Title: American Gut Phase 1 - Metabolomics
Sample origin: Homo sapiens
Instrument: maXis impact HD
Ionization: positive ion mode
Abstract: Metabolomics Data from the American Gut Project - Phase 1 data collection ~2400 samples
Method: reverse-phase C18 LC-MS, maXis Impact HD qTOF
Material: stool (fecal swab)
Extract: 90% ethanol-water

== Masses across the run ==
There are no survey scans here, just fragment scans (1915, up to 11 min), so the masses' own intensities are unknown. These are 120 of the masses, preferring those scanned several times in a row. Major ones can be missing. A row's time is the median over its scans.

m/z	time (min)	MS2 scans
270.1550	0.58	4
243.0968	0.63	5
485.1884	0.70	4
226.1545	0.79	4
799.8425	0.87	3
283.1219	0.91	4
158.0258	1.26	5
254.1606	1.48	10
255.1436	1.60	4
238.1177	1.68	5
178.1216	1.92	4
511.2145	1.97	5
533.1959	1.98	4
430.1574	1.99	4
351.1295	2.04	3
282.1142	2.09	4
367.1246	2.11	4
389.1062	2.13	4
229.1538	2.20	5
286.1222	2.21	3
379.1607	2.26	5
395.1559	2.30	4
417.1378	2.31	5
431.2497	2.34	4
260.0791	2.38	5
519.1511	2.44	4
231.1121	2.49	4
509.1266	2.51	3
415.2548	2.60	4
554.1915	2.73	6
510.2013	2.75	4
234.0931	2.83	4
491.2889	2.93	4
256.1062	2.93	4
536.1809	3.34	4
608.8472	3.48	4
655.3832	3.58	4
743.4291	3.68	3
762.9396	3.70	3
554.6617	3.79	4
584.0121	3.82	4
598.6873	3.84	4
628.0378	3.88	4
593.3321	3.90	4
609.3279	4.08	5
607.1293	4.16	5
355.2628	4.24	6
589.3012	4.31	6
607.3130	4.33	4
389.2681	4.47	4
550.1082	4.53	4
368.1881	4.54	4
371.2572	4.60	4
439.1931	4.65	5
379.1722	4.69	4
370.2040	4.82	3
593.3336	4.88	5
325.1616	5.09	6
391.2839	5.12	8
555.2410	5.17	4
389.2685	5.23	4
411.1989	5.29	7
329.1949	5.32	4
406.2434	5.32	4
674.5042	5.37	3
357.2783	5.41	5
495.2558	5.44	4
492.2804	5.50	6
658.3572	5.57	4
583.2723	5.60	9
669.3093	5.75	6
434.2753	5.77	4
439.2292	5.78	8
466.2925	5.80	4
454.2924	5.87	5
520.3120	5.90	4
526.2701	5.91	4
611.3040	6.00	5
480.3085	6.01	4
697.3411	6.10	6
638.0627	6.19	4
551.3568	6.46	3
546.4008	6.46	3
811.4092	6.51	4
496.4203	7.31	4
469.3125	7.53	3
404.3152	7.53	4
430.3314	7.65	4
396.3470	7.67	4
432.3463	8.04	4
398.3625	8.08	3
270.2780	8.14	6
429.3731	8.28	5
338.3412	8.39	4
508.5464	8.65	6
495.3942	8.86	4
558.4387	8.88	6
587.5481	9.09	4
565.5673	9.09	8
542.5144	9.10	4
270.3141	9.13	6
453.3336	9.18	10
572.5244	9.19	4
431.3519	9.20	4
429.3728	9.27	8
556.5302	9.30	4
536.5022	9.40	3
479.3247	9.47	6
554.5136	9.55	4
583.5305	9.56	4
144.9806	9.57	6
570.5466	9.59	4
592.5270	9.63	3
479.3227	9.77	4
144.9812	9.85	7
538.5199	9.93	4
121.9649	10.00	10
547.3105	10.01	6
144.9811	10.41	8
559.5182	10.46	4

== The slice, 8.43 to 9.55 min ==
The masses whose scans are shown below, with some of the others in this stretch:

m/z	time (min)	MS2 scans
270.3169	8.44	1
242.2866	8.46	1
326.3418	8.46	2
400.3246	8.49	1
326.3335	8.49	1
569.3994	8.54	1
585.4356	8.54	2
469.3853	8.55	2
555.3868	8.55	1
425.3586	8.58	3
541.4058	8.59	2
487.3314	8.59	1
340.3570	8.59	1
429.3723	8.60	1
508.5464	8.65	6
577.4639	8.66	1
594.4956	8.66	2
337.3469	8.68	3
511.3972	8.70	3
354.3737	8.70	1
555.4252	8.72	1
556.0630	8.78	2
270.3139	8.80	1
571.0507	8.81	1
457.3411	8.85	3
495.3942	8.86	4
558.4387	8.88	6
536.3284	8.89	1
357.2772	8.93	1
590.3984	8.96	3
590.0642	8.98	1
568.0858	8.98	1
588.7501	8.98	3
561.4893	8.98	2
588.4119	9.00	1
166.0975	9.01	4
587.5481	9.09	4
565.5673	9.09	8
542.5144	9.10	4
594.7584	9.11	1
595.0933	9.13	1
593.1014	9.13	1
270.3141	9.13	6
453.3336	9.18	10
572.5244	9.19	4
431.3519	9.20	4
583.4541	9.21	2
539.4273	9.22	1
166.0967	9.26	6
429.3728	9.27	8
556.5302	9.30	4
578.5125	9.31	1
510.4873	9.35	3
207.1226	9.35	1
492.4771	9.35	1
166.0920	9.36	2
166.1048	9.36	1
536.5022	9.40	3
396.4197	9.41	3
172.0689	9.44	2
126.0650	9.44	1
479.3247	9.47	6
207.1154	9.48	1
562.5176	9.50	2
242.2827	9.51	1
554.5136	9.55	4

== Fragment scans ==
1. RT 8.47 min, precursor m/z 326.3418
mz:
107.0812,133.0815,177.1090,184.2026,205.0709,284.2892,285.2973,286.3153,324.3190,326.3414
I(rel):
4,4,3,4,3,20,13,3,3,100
The ion is C21H44NO+. A better scan would help confirm this.

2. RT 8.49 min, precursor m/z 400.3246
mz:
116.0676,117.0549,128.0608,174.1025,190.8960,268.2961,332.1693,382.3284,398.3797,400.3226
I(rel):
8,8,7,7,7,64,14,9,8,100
Tentative composition C23H46NO2S+. A better scan would help confirm this.

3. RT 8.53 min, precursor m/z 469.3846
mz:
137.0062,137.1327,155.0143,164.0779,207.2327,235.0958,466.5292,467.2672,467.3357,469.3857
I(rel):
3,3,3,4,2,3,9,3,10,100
Tentative composition C26H54NaO5+. This ion alone may not settle the call.

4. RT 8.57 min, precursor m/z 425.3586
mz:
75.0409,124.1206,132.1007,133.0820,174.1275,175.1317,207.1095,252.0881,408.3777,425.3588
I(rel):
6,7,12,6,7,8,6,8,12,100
Tentative composition C26H49O4+. A better scan would help confirm this.

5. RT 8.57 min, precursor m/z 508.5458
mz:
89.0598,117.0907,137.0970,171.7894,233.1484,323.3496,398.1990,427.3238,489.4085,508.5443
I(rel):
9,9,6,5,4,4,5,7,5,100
Tentative composition C34H70NO+. A better scan would help confirm this.

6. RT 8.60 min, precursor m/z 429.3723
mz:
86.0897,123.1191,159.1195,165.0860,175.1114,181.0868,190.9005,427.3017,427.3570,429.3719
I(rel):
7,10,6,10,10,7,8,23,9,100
Tentative composition C29H49O2+.

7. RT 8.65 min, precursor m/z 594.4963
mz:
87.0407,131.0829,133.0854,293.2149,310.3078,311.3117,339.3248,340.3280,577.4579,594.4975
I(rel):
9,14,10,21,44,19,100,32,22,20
Tentative composition C32H68NO8+. A better scan would help confirm this.

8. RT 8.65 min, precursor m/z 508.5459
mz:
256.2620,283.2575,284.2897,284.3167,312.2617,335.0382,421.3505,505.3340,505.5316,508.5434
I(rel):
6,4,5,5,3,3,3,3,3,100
Tentative composition C34H70NO+. A better scan would help confirm this.

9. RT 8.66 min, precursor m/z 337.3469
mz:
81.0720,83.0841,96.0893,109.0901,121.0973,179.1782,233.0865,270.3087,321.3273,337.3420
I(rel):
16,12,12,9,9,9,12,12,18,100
Tentative composition C23H45O+. A better scan would help confirm this.

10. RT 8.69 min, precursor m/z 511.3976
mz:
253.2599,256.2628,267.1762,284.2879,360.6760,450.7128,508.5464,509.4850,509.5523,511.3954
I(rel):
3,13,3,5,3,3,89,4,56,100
Tentative composition C28H56NaO6+. A better scan would help confirm this. Some main peaks are unassigned, so the spectrum may be mixed.

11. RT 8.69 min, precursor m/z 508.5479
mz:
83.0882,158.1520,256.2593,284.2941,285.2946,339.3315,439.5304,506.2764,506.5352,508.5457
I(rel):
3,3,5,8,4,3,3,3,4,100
Tentative composition C34H70NO+. A better scan would help confirm this.

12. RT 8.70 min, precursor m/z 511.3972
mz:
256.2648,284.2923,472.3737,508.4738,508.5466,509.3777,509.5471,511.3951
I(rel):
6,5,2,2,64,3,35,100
Tentative composition C28H56NaO6+. A better scan would help confirm this.

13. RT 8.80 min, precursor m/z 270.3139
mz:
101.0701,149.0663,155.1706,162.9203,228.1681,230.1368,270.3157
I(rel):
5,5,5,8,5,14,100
Tentative composition C18H40N+. A better scan would help confirm this.

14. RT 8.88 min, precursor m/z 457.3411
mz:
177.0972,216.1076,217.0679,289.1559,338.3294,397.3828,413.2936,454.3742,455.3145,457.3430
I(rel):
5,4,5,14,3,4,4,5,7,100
Tentative composition C28H45N2O3+. A better scan would help confirm this.

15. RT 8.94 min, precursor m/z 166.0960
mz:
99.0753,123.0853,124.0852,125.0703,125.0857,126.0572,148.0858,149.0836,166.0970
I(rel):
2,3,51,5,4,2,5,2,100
Likely formula C8H11N3O ([M+H]+, ion C8H12N3O+).
Structure candidates for C8H11N3O [M+H]+, most likely first:
- CC(=O)Nc1ccc(C)c(N)n1 (in silico) 0.08
- CC(=O)Nc1cc(C)cc(N)n1 (in silico) 0.04
- CC(=O)Nc1nc(N)ccc1C (in silico) 0.03
- other 0.85
Peak formulas, by exact mass:
- m/z 166.0970 C8H12N3O+ precursor
- m/z 148.0858 C8H10N3+
- m/z 125.0703 C6H9N2O+
- m/z 124.0852 C6H10N3+

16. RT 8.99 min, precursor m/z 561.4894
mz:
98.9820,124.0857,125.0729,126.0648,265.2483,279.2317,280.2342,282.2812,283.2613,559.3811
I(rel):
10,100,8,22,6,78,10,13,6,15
Tentative composition C36H65O4+. A better scan would help confirm this. Some main peaks are unassigned, so the spectrum may be mixed.

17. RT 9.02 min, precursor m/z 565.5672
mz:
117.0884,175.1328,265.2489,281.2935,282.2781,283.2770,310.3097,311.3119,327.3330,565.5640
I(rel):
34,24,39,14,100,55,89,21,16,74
Tentative composition C36H73N2O2+. A better scan would help confirm this.
Structure candidates for C36H72N2O2 [M+H]+, most likely first:
- N-[2-(hexadecanoylamino)ethyl]octadecanamide, CCCCCCCCCCCCCCCCCC(=O)NCCNC(=O)CCCCCCCCCCCCCCC 0.24
- N-[4-(hexadecanoylamino)butyl]hexadecanamide, CCCCCCCCCCCCCCCC(=O)NCCCCNC(=O)CCCCCCCCCCCCCCC 0.07
- 2-[1-(octadecanoylamino)ethyl]hexadecanamide, CCCCCCCCCCCCCCCCCC(=O)NC(C)C(CCCCCCCCCCCCCC)C(N)=O 0.03
- other 0.66
Peak formulas, by exact mass:
- m/z 565.5640 C36H73N2O2+ precursor
- m/z 327.3330 C20H43N2O+
- m/z 310.3097 C20H40NO+
- m/z 282.2781 C18H36NO+
- m/z 281.2935 C18H37N2+

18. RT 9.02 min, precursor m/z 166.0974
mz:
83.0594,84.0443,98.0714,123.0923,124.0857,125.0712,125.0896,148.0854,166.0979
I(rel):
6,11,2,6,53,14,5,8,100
Losses from the precursor: H2O to 148.0854, C2H2O to 124.0857, HNCO to 123.0923. Formula candidates: C8H12N3O+ 0.89. If right, neutral C8H11N3O, [M+H]+. Under C8H12N3O+: assigned ions: 148.0854 C8H10N3+, 125.0712 C6H9N2O+, 124.0857 C6H10N3+, 98.0714 C4H8N3+, 84.0443 C4H6NO+, 83.0594 C4H7N2+.

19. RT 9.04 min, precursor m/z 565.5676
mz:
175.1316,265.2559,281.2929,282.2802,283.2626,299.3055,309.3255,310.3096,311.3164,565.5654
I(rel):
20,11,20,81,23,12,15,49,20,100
Tentative composition C36H73N2O2+. A better scan would help confirm this.
Structure candidates for C36H72N2O2 [M+H]+, most likely first:
- N-[2-(hexadecanoylamino)ethyl]octadecanamide, CCCCCCCCCCCCCCCCCC(=O)NCCNC(=O)CCCCCCCCCCCCCCC 0.24
- N-[4-(hexadecanoylamino)butyl]hexadecanamide, CCCCCCCCCCCCCCCC(=O)NCCCCNC(=O)CCCCCCCCCCCCCCC 0.07
- 2-[1-(octadecanoylamino)ethyl]hexadecanamide, CCCCCCCCCCCCCCCCCC(=O)NC(C)C(CCCCCCCCCCCCCC)C(N)=O 0.03
- other 0.66
Peak formulas, by exact mass:
- m/z 565.5654 C36H73N2O2+ precursor
- m/z 310.3096 C20H40NO+
- m/z 309.3255 C20H41N2+
- m/z 299.3055 C18H39N2O+
- m/z 283.2626 C18H35O2+
- m/z 281.2929 C18H37N2+

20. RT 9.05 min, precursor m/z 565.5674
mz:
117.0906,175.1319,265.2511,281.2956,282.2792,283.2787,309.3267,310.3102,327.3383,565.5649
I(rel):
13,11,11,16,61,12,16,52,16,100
Tentative composition C36H73N2O2+. A better scan would help confirm this.
Structure candidates for C36H72N2O2 [M+H]+, most likely first:
- N-[2-(hexadecanoylamino)ethyl]octadecanamide, CCCCCCCCCCCCCCCCCC(=O)NCCNC(=O)CCCCCCCCCCCCCCC 0.24
- N-[4-(hexadecanoylamino)butyl]hexadecanamide, CCCCCCCCCCCCCCCC(=O)NCCCCNC(=O)CCCCCCCCCCCCCCC 0.07
- 2-[1-(octadecanoylamino)ethyl]hexadecanamide, CCCCCCCCCCCCCCCCCC(=O)NC(C)C(CCCCCCCCCCCCCC)C(N)=O 0.03
- other 0.66
Peak formulas, by exact mass:
- m/z 565.5649 C36H73N2O2+ precursor
- m/z 310.3102 C20H40NO+
- m/z 282.2792 C18H36NO+
- m/z 265.2511 C18H33O+
- m/z 117.0906 C6H13O2+

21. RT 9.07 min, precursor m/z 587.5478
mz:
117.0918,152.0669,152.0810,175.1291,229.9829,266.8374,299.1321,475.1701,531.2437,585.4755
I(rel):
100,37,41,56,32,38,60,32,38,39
Tentative composition C36H72N2NaO2+. This ion alone may not settle the call.

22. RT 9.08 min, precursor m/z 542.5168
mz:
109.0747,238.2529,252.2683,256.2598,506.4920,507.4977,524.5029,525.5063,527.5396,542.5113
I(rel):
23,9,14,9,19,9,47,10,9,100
The ion is C33H68NO4+. A better scan would help confirm this.

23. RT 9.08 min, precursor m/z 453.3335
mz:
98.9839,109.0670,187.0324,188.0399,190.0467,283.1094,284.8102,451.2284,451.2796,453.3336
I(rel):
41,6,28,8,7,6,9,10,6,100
Tentative composition C30H45O3+. A better scan would help confirm this.

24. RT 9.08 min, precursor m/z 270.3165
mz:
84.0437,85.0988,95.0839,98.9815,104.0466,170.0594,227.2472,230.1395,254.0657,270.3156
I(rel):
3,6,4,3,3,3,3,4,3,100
Tentative composition C18H40N+. A better scan would help confirm this.

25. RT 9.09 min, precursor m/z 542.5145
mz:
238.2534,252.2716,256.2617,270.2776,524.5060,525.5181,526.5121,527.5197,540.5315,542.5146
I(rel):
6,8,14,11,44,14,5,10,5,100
The ion is C33H68NO4+. A better scan would help confirm this.

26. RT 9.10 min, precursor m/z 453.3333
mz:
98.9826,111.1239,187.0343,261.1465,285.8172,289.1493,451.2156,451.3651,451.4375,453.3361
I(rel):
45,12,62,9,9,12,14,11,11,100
Tentative composition C30H45O3+. A better scan would help confirm this. Some main peaks are unassigned, so the spectrum may be mixed.

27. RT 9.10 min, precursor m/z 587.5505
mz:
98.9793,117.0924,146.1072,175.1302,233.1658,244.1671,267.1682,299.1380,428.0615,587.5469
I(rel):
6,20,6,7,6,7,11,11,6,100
Tentative composition C36H72N2NaO2+. This ion alone may not settle the call.

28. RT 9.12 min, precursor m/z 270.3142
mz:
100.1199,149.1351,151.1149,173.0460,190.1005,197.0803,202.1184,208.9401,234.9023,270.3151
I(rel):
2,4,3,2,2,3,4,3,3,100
Tentative composition C18H40N+. A better scan would help confirm this.

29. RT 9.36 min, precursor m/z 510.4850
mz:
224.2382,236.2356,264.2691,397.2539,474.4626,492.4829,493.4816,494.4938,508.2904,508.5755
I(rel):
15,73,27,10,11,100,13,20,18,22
Tentative composition C32H64NO3+.

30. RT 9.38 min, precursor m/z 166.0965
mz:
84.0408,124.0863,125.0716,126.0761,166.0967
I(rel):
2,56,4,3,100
Likely formula C8H11N3O ([M+H]+, ion C8H12N3O+). Class: Organonitrogen compounds. A better scan would help confirm this.
Peak formulas, by exact mass:
- m/z 166.0967 C8H12N3O+ precursor
- m/z 124.0863 C6H10N3+

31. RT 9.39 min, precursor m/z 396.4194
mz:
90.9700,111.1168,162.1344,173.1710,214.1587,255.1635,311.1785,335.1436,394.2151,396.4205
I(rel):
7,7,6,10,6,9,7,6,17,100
Tentative composition C26H54NO+. A better scan would help confirm this.

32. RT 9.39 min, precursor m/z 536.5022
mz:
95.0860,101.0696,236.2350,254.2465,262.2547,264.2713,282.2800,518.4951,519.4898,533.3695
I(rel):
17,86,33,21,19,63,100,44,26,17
The ion is C34H66NO3+. A better scan would help confirm this.

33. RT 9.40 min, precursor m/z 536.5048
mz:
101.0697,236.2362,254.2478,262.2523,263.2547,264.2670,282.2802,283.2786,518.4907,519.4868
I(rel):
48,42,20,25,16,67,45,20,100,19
A weak lead: Cer 34:2;O2, C34H65NO3, [M+H]+.
Peak formulas, by exact mass:
- m/z 518.4907 C34H64NO2+
- m/z 264.2670 C18H34N+
- m/z 262.2523 C18H32N+
- m/z 254.2478 C16H32NO+
- m/z 236.2362 C16H30N+

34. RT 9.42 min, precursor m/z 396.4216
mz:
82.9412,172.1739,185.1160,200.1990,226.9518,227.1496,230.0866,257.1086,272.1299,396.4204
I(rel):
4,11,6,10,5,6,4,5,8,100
Tentative composition C26H54NO+. A better scan would help confirm this.

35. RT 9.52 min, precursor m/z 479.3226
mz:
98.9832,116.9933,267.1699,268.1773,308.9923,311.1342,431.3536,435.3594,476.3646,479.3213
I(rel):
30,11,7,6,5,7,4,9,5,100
Tentative composition C28H44N2NaO3+. This ion alone may not settle the call.
Peak formulas, by exact mass:
- m/z 479.3213 C28H44N2NaO3+ precursor
- m/z 311.1342 C16H20N2NaO3+

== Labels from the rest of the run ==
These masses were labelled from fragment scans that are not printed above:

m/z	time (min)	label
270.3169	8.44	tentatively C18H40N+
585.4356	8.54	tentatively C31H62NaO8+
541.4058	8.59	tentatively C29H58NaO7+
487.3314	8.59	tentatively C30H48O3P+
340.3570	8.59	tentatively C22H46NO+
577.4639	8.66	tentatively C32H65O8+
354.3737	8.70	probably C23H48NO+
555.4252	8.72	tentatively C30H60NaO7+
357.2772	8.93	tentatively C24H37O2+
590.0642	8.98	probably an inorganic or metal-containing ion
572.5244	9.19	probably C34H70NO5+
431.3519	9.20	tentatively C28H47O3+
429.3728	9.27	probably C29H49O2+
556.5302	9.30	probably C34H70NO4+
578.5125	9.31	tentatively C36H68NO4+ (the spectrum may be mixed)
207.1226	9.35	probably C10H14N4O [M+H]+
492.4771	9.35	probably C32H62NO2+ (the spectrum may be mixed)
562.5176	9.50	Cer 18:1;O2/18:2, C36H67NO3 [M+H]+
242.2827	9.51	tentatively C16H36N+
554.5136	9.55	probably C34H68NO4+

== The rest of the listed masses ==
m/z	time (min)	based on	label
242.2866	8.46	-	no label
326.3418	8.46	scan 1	probably C21H44NO+
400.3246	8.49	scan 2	tentatively C23H46NO2S+
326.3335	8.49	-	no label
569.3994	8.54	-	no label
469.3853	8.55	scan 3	tentatively C26H54NaO5+
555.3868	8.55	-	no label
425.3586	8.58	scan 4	tentatively C26H49O4+
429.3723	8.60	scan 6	tentatively C29H49O2+
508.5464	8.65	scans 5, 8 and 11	tentatively C34H70NO+
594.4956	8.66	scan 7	tentatively C32H68NO8+
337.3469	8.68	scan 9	tentatively C23H45O+
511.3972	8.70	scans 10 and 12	tentatively C28H56NaO6+ (the spectrum may be mixed)
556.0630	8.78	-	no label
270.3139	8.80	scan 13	tentatively C18H40N+
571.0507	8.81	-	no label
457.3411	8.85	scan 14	tentatively C28H45N2O3+
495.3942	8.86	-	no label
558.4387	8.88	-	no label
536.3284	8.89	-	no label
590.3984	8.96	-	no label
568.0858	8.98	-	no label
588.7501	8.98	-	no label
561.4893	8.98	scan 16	tentatively C36H65O4+ (the spectrum may be mixed)
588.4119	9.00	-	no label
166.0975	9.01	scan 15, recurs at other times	probably C8H11N3O [M+H]+ (perhaps background, or a peak's tail)
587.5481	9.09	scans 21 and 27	tentatively C36H72N2NaO2+
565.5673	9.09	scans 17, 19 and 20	tentatively C36H73N2O2+
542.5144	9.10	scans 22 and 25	probably C33H68NO4+
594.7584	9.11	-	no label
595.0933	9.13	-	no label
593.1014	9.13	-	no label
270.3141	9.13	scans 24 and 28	tentatively C18H40N+
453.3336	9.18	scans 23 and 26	tentatively C30H45O3+
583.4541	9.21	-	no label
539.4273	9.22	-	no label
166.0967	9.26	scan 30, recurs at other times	probably C8H11N3O [M+H]+ (perhaps background, or a peak's tail)
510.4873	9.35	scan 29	tentatively C32H64NO3+
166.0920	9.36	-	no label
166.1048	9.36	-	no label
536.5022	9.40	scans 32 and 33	tentatively Cer 34:2;O2, C34H65NO3 [M+H]+
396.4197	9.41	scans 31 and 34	tentatively C26H54NO+
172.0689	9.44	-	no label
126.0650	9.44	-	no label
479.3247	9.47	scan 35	tentatively C28H44N2NaO3+
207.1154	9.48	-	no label